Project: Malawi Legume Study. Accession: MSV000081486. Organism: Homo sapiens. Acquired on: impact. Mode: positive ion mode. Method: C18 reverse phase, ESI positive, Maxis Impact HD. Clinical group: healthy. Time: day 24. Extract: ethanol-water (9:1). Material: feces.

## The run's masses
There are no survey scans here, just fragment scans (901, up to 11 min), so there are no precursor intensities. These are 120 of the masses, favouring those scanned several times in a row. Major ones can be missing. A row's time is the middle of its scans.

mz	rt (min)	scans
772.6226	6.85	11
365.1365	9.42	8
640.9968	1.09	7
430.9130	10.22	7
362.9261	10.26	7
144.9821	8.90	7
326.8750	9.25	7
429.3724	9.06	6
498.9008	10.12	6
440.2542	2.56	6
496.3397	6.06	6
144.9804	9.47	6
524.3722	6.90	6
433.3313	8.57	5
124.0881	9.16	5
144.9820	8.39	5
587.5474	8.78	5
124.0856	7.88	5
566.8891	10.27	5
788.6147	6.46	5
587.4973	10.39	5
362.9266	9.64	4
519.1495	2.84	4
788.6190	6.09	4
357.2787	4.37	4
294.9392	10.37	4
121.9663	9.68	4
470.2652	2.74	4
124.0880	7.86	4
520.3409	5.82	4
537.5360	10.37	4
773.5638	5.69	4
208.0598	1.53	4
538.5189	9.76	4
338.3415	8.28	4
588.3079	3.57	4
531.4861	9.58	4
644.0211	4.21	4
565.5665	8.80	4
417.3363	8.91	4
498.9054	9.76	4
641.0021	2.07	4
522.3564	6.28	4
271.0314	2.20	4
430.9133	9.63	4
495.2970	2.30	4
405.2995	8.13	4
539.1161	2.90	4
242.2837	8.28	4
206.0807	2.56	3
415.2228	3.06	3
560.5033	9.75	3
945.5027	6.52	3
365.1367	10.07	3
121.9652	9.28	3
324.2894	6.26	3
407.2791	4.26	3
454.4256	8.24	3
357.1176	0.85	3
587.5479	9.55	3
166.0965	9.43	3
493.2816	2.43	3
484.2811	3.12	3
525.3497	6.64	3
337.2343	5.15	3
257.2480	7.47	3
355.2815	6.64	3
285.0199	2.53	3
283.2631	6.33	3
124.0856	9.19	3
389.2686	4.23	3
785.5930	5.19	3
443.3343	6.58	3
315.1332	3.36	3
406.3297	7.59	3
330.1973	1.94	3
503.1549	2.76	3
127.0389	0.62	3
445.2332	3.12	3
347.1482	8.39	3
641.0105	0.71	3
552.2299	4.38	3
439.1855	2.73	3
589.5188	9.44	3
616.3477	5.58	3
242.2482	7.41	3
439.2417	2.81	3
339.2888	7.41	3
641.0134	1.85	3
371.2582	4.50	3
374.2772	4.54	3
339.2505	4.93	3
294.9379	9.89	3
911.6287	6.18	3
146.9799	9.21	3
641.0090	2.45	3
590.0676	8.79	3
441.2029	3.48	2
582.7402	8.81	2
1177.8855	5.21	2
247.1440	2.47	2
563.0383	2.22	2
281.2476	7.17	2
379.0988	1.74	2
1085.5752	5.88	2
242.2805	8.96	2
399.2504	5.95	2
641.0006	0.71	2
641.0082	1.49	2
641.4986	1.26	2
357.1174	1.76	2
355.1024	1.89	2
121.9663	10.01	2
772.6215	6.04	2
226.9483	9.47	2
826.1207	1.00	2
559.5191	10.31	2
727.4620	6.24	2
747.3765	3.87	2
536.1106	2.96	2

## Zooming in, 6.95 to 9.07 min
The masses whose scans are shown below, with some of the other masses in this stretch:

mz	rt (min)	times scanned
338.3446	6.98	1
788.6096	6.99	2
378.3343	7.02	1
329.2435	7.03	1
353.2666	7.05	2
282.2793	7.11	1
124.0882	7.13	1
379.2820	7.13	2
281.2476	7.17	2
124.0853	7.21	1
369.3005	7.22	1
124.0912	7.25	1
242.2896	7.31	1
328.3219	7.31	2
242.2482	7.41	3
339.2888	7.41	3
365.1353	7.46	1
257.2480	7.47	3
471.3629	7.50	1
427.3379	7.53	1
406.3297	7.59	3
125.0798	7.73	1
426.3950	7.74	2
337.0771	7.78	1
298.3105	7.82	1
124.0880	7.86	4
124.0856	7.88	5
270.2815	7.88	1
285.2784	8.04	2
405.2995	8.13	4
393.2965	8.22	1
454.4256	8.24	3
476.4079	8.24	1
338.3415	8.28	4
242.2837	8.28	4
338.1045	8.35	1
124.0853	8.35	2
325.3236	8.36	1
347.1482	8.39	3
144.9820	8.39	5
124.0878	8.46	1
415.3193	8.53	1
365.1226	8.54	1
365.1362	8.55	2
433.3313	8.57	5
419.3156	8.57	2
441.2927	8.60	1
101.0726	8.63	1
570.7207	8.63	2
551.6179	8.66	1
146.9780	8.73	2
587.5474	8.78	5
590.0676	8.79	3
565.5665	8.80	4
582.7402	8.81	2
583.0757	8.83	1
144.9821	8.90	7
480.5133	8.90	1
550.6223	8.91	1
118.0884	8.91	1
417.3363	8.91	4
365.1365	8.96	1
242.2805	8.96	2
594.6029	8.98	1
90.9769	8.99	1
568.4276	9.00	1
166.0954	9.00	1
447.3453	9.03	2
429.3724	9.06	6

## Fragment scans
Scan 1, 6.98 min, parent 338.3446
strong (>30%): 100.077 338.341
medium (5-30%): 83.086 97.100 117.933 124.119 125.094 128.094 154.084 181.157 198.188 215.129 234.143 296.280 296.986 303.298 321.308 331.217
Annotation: Ion formula probably C22H44NO+. A better scan would help confirm this.

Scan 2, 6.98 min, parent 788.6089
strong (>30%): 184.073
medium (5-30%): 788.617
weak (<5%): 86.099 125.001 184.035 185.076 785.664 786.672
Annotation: Ion formula probably C44H85NO8P+. The selected precursor is its M+2 isotope peak. (p = 0.82)

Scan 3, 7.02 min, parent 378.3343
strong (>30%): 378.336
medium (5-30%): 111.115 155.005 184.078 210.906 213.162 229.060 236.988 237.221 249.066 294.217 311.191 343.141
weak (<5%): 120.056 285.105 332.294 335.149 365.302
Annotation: The ion is C22H45NNaO2+. Another ion of the same compound would help confirm this.

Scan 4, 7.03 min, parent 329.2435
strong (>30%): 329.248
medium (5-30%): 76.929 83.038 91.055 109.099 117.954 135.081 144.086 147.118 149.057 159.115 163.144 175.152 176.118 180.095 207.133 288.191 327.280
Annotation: Ion formula probably C20H34NaO2+. A better scan would help confirm this.

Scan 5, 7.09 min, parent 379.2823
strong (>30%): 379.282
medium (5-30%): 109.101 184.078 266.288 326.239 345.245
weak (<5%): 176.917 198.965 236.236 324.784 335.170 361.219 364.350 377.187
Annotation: Ion formula probably C23H39O4+. A better scan would help confirm this.

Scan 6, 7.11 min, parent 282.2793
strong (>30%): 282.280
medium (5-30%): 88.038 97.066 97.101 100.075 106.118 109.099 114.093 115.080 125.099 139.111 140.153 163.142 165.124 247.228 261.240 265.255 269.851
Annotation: Likely formula C18H35NO ([M+H]+, ion C18H36NO+).

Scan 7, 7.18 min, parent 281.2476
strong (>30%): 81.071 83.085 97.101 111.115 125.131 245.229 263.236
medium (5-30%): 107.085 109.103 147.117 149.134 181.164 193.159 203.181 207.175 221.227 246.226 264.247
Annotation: A weak lead: FA 18:2, C18H32O2, [M+H]+. (p = 0.53).
Assigned peaks: m/z 81.071 C6H9+; m/z 83.085 C6H11+; m/z 97.101 C7H13+; m/z 107.085 C8H11+; m/z 125.131 C9H17+; m/z 147.117 C11H15+; m/z 149.134 C11H17+; m/z 193.159 C13H21O+; m/z 207.175 C14H23O+; m/z 221.227 C16H29+; m/z 263.236 C18H31O+

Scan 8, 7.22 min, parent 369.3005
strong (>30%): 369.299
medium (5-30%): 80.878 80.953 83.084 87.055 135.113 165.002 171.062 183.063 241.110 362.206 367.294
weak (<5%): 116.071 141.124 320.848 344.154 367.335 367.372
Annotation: Ion formula probably C22H41O4+. A better scan would help confirm this.

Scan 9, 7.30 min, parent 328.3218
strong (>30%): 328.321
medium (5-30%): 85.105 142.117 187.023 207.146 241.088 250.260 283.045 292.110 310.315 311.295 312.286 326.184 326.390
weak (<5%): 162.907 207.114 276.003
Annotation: The ion is C20H42NO2+.

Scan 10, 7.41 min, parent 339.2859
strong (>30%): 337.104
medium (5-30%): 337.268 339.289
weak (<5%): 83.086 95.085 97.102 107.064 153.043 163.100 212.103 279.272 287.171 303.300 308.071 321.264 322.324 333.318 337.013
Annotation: Ion formula probably C19H40NaO3+. Another ion of the same compound would help confirm this. Much of the strong signal is not assigned to this ion.

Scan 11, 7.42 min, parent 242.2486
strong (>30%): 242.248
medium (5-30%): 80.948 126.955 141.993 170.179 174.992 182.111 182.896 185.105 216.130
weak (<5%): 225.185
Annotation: Ion formula probably C15H32NO+. A better scan would help confirm this.

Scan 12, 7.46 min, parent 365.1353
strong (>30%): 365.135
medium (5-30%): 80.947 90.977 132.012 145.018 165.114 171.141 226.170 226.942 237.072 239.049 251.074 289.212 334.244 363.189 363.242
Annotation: Ion formula probably C20H22NaO5+. Another ion of the same compound would help confirm this.

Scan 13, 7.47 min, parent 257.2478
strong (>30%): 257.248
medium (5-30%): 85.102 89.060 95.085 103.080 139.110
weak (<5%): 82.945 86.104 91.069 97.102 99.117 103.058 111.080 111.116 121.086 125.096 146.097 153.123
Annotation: The ion is C16H33O2+.

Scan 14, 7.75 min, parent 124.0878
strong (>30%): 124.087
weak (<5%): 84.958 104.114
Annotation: Ion formula probably C6H10N3+. A better scan would help confirm this.

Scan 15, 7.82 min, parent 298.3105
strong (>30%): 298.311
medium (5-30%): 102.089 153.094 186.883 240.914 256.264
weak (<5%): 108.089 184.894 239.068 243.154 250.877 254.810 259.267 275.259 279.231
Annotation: Ion formula probably C19H40NO+.

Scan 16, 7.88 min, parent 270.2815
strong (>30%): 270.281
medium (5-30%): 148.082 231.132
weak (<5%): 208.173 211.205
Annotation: Ion formula probably C17H36NO+. A better scan would help confirm this.

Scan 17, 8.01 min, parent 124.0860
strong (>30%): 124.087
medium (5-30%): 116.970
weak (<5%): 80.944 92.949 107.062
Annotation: Ion formula probably C6H10N3+. A better scan would help confirm this.

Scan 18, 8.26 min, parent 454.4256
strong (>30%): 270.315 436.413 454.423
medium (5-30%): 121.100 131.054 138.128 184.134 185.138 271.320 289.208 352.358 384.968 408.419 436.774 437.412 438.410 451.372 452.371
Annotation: [M+H]+ of C28H55NO3; a weak lead is 10-(octadecylamino)-10-oxodecanoic acid, CCCCCCCCCCCCCCCCCCNC(=O)CCCCCCCCC(=O)O or something close to it. (p = 0.64).
Assigned peaks: m/z 121.100 C9H13+; m/z 138.128 C9H16N+; m/z 184.134 C10H18NO2+; m/z 270.315 C18H40N+; m/z 352.358 C23H46NO+; m/z 408.419 C27H54NO+; m/z 436.413 C28H54NO2+; m/z 454.423 C28H56NO3+ precursor

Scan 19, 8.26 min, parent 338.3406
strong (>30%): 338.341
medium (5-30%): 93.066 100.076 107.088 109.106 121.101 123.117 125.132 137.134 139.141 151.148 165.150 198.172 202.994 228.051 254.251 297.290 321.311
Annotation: The ion is C22H44NO+. A better scan would help confirm this.

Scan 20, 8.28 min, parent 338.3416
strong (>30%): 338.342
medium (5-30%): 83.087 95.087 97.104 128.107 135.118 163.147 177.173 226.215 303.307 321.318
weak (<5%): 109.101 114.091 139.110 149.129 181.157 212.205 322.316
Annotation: Likely formula C22H43NO ([M+H]+, ion C22H44NO+).

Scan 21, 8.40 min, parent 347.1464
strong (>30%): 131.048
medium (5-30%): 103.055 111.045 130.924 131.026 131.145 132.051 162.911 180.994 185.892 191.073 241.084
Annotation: Low-mass fragments fit 111.045 C6H7O2+, 103.055 C8H7+.

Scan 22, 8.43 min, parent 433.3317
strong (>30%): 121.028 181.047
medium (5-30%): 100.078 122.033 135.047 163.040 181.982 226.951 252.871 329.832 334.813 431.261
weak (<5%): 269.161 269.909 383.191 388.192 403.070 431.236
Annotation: Ion formula probably C27H45O4+. (p = 0.84).
Assigned peaks: m/z 121.028 C7H5O2+; m/z 163.040 C9H7O3+

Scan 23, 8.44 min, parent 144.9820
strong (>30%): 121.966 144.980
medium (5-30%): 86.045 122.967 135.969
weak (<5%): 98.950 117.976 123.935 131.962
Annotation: Reads as inorganic or metal-containing ion. (p = 0.80)

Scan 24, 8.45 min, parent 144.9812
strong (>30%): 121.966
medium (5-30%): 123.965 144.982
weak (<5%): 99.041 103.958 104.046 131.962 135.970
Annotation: Reads as inorganic or metal-containing ion. (p = 0.80)

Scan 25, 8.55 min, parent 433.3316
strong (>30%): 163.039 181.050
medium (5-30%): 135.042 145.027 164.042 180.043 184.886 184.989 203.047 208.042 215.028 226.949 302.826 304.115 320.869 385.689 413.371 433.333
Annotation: Likely formula C27H44O4 ([M+H]+, ion C27H45O4+). A better scan would help confirm this. (p = 0.82).
Assigned peaks: m/z 163.039 C9H7O3+; m/z 181.050 C9H9O4+; m/z 433.333 C27H45O4+ precursor
Chance of each structure for C27H44O4 [M+H]+: octadecyl (E)-3-(3,4-dihydroxyphenyl)prop-2-enoate, CCCCCCCCCCCCCCCCCCOC(=O)C=Cc1ccc(O)c(O)c1: 18%; 6-methylheptadecyl 3-(3,4-dihydroxyphenyl)prop-2-enoate, CCCCCCCCCCCC(C)CCCCCOC(=O)C=Cc1ccc(O)c(O)c1: 4%; something else: 78%

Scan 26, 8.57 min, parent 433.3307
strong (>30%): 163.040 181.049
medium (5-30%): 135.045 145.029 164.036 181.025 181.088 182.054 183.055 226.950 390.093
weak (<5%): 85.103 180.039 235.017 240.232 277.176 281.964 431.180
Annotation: Ion formula probably C27H45O4+. A better scan would help confirm this. (p = 0.81).
Assigned peaks: m/z 135.045 C8H7O2+; m/z 145.029 C9H5O2+; m/z 163.040 C9H7O3+; m/z 181.049 C9H9O4+

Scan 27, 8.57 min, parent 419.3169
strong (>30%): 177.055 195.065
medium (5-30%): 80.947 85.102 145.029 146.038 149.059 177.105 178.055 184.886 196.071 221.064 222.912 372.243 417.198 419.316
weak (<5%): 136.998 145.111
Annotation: [M+H]+ of C26H42O4; a weak lead is Diisononyl phthalate, CC(C)CCCCCCOC(=O)c1ccccc1C(=O)OCCCCCCC(C)C or something close to it. A better scan would help confirm this. (p = 0.59).
Assigned peaks: m/z 85.102 C6H13+; m/z 145.029 C9H5O2+; m/z 149.059 C9H9O2+; m/z 177.055 C10H9O3+; m/z 195.065 C10H11O4+; m/z 419.316 C26H43O4+ precursor
Chance of each structure for C26H42O4 [M+H]+: Diisononyl phthalate, CC(C)CCCCCCOC(=O)c1ccccc1C(=O)OCCCCCCC(C)C: 39%; Bis(3,5,5-trimethylhexyl) phthalate, CC(CCOC(=O)c1ccccc1C(=O)OCCC(C)CC(C)(C)C)CC(C)(C)C: 6%; Di(2,6-dimethyl-4-heptyl) phthalate, CC(C)CC(CC(C)C)OC(=O)c1ccccc1C(=O)OC(CC(C)C)CC(C)C: 3%; bis(4,6-dimethylheptyl) benzene-1,2-dicarboxylate, CC(C)CC(C)CCCOC(=O)c1ccccc1C(=O)OCCCC(C)CC(C)C: 3%; something else: 49%

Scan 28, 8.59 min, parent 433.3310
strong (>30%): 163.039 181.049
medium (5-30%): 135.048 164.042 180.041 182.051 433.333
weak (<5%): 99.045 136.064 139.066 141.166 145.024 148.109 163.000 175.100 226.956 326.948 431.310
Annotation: Ion formula probably C27H45O4+. A better scan would help confirm this. (p = 0.81).
Assigned peaks: m/z 163.039 C9H7O3+; m/z 181.049 C9H9O4+; m/z 433.333 C27H45O4+ precursor

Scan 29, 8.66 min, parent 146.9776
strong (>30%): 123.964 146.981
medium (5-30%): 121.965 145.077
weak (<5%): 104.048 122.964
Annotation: Reads as inorganic or metal-containing ion. (p = 0.80)

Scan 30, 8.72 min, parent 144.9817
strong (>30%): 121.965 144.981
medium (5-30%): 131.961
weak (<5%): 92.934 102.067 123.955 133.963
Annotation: Reads as inorganic or metal-containing ion. (p = 0.80)

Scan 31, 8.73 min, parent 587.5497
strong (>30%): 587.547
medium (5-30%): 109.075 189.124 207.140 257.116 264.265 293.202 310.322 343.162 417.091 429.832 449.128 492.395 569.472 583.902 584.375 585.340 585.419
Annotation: Ion formula probably C36H72N2NaO2+. Another ion of the same compound would help confirm this.

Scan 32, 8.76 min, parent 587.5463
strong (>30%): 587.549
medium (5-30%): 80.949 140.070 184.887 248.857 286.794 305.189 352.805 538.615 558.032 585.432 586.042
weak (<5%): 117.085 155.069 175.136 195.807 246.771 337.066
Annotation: Ion formula probably C36H72N2NaO2+. Another ion of the same compound would help confirm this.

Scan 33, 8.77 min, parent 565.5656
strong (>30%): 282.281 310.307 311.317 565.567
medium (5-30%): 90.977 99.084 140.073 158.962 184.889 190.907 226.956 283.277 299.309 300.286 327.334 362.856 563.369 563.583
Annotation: Ion formula probably C36H73N2O2+.

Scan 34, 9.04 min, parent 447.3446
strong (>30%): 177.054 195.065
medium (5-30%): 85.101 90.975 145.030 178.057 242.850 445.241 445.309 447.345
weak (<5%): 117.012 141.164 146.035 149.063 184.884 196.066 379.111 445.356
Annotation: Ion formula probably C28H47O4+. A better scan would help confirm this. (p = 0.75).
Assigned peaks: m/z 85.101 C6H13+; m/z 145.030 C9H5O2+; m/z 177.054 C10H9O3+; m/z 195.065 C10H11O4+; m/z 447.345 C28H47O4+ precursor
Chance of each structure for C28H46O4 [M+H]+: octadecyl (E)-3-(4-hydroxy-3-methoxyphenyl)prop-2-enoate, CCCCCCCCCCCCCCCCCCOC(=O)C=Cc1ccc(O)c(OC)c1: 14%; COc1cc(C=CC(=O)OCCCCCCCCCCCCCCCC(C)C)ccc1O: 10%; octadecyl (E)-3-(3-hydroxy-4-methoxyphenyl)prop-2-enoate, CCCCCCCCCCCCCCCCCCOC(=O)C=Cc1ccc(OC)c(O)c1: 3%; something else: 73%

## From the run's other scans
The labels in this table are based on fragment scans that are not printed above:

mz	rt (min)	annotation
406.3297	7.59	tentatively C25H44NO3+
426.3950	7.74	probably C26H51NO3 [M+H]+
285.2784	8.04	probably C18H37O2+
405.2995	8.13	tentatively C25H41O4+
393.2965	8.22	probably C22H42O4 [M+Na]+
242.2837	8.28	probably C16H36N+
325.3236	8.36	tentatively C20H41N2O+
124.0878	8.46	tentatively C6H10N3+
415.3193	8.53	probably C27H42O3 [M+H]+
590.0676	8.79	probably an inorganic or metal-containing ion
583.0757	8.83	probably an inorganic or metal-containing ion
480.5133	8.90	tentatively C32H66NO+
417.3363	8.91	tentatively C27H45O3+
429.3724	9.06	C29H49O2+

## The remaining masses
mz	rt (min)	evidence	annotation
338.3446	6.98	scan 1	tentatively C22H44NO+
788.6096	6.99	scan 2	perhaps an isotope peak of C44H85NO8P+
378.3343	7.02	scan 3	probably C22H45NNaO2+
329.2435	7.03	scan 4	tentatively C20H34NaO2+
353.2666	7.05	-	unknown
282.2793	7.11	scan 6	probably C18H35NO [M+H]+
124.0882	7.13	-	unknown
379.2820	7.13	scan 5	tentatively C23H39O4+
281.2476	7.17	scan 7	tentatively FA 18:2, C18H32O2 [M+H]+
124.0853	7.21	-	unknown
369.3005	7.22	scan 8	tentatively C22H41O4+
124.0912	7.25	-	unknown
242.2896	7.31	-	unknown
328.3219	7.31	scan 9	probably C20H42NO2+
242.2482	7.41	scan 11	tentatively C15H32NO+
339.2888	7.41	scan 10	tentatively C19H40NaO3+ (the spectrum may be mixed)
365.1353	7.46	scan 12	tentatively C20H22NaO5+
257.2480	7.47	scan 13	probably C16H33O2+
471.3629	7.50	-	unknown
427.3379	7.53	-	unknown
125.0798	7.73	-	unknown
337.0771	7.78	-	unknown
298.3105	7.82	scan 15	tentatively C19H40NO+
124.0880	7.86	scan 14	tentatively C6H10N3+
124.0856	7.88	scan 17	tentatively C6H10N3+
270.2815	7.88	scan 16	tentatively C17H36NO+
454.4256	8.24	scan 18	tentatively 10-(octadecylamino)-10-oxodecanoic acid or an isomer, C28H55NO3 [M+H]+, usually a lab contaminant
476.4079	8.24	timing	probably [M+Na]+ of the molecule that gives 454.4256 (tentatively 10-(octadecylamino)-10-oxodecanoic acid or an isomer), usually a lab contaminant
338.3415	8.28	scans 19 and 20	probably C22H43NO [M+H]+
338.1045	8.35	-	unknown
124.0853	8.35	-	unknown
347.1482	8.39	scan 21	unknown
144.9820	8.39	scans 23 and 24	probably an inorganic or metal-containing ion
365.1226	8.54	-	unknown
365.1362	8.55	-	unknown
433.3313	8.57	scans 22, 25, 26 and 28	probably C27H44O4 [M+H]+
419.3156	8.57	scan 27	tentatively Diisononyl phthalate or an isomer, C26H42O4 [M+H]+, usually a lab contaminant
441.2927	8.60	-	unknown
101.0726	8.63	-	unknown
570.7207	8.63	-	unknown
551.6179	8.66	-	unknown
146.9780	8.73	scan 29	probably an inorganic or metal-containing ion
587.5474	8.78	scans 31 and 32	tentatively C36H72N2NaO2+
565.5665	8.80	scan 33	tentatively C36H73N2O2+
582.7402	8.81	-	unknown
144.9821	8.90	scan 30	probably an inorganic or metal-containing ion
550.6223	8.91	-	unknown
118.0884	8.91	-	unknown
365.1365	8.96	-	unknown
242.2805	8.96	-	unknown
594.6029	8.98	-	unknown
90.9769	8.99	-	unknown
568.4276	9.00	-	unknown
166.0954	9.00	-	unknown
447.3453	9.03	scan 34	tentatively C28H47O4+

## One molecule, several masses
- At 8.24 min, 2 masses probably come from one molecule, tentatively 10-(octadecylamino)-10-oxodecanoic acid or an isomer (C28H55NO3), usually a lab contaminant: 454.4256 [M+H]+ and 476.4079 [M+Na]+.